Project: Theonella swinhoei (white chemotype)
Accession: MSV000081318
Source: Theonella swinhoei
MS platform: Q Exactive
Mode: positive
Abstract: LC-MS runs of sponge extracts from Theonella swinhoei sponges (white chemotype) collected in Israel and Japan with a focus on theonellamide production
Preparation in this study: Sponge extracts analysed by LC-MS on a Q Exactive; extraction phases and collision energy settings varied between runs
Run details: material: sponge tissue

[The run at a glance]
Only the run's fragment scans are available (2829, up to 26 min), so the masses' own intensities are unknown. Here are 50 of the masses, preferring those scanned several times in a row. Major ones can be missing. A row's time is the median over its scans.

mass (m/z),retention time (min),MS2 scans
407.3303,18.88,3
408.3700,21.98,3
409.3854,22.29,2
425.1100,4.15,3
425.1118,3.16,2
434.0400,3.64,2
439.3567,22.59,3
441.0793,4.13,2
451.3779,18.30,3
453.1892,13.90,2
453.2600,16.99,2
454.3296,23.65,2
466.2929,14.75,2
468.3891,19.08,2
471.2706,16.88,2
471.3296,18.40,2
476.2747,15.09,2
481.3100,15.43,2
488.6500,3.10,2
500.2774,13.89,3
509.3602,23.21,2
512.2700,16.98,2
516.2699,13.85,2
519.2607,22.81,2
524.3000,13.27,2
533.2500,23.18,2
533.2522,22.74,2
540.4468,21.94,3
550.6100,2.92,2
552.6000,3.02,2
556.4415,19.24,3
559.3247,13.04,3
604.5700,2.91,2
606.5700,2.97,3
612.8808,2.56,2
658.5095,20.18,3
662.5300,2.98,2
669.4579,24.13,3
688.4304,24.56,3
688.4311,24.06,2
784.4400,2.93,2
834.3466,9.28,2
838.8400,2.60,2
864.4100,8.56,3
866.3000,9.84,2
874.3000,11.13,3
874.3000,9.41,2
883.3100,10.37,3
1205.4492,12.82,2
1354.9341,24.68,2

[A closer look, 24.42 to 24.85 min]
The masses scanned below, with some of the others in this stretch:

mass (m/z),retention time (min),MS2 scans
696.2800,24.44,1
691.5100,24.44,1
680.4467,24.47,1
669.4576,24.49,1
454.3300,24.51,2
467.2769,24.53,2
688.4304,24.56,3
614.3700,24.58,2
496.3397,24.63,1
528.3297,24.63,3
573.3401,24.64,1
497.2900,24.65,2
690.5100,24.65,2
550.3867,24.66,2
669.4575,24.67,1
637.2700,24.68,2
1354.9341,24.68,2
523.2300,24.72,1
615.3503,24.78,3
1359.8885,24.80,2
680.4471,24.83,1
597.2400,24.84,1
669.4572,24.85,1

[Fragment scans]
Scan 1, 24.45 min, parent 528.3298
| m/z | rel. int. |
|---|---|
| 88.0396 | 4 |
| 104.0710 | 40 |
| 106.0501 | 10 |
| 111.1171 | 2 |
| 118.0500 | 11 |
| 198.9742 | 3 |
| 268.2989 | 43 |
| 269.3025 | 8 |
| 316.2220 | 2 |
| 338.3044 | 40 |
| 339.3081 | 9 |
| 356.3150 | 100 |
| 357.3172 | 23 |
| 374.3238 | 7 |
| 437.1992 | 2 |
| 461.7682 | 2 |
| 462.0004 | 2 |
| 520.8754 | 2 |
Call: Fragments with one fitting formula: 118.0500 C4H8NO3+, 106.0501 C3H8NO3+, 104.0710 C4H10NO2+.

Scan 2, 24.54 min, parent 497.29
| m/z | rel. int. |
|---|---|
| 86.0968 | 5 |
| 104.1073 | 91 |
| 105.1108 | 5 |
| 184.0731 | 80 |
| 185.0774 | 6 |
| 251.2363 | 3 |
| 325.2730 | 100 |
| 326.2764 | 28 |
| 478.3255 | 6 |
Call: Fragments with one fitting formula: 104.1073 C5H14NO+, 86.0968 C5H12N+. Commonly read as 104.1073 (choline), though other structures fit.

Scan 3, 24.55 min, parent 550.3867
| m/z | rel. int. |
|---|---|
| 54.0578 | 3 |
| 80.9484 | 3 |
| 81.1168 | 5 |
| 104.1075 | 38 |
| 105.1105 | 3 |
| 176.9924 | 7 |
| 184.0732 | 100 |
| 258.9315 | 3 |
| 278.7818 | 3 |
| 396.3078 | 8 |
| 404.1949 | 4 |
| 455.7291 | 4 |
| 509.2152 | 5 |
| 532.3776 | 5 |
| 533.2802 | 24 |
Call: Level 3: LPC 20:1 | C28H56NO7P | [M+H]+.
Peak assignments:
- 104.1075: C5H14NO+
- 184.0732: C5H15NO4P+
- 532.3776: C28H55NO6P+ loss of H2O

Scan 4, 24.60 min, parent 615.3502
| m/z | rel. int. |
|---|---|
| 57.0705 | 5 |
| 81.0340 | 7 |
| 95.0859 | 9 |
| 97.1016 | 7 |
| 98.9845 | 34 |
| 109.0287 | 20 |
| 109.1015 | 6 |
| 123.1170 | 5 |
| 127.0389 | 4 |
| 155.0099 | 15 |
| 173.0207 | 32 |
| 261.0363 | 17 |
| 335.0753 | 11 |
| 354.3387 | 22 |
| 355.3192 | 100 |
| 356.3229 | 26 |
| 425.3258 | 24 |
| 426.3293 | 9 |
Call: Fragments with one fitting formula: 109.1015 C8H13+, 109.0287 C6H5O2+, 97.1016 C7H13+, 95.0859 C7H11+, 81.0340 C5H5O+.

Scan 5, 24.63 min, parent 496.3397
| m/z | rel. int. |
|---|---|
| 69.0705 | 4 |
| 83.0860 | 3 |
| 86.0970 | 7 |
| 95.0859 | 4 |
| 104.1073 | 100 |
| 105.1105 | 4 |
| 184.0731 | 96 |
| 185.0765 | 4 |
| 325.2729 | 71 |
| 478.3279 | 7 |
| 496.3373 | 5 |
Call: Level 3: LPC 16:0 | C24H50NO7P | [M+H]+.
Peak assignments:
- 69.0705: C5H9+
- 86.0970: C5H12N+
- 104.1073: C5H14NO+
- 184.0731: C5H15NO4P+
- 496.3373: C24H51NO7P+ (precursor)

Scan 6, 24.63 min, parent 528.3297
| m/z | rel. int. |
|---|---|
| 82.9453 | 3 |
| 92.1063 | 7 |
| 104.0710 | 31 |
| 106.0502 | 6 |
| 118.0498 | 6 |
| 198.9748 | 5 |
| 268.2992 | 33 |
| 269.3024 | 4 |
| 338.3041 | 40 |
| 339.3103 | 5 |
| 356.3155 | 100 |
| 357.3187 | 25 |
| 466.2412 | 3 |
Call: Fragments with one fitting formula: 118.0498 C4H8NO3+, 106.0502 C3H8NO3+, 104.0710 C4H10NO2+.

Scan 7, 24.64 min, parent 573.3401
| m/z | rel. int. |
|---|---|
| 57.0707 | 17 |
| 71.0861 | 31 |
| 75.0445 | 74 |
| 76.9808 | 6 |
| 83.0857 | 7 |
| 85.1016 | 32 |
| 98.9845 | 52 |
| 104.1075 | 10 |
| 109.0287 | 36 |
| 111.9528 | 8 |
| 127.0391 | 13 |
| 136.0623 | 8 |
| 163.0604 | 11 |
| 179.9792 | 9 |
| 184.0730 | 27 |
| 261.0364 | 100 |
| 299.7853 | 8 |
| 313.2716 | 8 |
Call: Fragments with one fitting formula: 136.0623 C5H6N5+, 127.0391 C6H7O3+, 109.0287 C6H5O2+, 104.1075 C5H14NO+, 85.1016 C6H13+, 83.0857 C6H11+, 75.0445 C3H7O2+, 71.0861 C5H11+.

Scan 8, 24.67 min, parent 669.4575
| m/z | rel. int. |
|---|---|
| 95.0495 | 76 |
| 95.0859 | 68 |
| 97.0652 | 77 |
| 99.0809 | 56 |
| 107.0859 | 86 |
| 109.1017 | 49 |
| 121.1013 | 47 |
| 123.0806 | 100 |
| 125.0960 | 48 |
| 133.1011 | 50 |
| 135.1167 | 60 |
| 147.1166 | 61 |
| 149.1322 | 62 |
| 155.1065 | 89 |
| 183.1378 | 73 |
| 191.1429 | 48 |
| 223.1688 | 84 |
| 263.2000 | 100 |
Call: Fragments with one fitting formula: 135.1167 C10H15+, 133.1011 C10H13+, 125.0960 C8H13O+, 123.0806 C8H11O+, 121.1013 C9H13+, 109.1017 C8H13+, 107.0859 C8H11+, 99.0809 C6H11O+, 97.0652 C6H9O+, 95.0859 C7H11+, 95.0495 C6H7O+.

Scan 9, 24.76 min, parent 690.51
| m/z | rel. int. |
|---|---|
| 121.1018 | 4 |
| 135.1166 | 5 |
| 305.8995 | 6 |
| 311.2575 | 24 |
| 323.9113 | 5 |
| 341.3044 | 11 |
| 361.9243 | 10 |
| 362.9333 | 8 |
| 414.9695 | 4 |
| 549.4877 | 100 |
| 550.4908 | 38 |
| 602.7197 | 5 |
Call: Fragments are those of a phosphatidylethanolamine. Mass fits PE 32:1, C37H72NO8P, as [M+H]+. Sum composition; the individual chains are not resolved.
Peak assignments:
- 121.1018: C9H13+
- 135.1166: C10H15+
- 549.4877: C35H65O4+

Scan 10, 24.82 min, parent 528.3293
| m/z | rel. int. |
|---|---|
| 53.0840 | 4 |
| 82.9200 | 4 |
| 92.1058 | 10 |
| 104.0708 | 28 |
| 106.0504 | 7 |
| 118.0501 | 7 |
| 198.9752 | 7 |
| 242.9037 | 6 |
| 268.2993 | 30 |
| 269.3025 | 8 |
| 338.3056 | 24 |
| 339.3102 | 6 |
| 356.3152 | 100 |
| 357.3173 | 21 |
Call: Fragments with one fitting formula: 118.0501 C4H8NO3+, 106.0504 C3H8NO3+, 104.0708 C4H10NO2+.

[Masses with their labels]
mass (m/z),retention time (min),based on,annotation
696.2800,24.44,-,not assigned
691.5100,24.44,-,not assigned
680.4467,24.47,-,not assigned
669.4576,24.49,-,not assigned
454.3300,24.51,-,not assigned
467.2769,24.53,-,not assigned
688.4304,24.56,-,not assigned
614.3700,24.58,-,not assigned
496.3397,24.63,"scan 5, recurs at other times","LPC 16:0, C24H50NO7P [M+H]+ (perhaps background, or a peak's tail)"
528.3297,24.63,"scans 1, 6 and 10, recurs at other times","not assigned (perhaps background, or a peak's tail)"
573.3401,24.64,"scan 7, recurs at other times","not assigned (perhaps background, or a peak's tail)"
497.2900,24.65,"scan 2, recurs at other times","not assigned (perhaps background, or a peak's tail)"
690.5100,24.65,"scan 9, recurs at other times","PE 32:1, C37H72NO8P [M+H]+ (perhaps background, or a peak's tail)"
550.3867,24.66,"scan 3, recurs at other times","LPC 20:1, C28H56NO7P [M+H]+ (perhaps background, or a peak's tail)"
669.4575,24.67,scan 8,not assigned
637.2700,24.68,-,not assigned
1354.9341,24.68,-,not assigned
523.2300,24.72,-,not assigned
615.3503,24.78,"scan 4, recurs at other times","not assigned (perhaps background, or a peak's tail)"
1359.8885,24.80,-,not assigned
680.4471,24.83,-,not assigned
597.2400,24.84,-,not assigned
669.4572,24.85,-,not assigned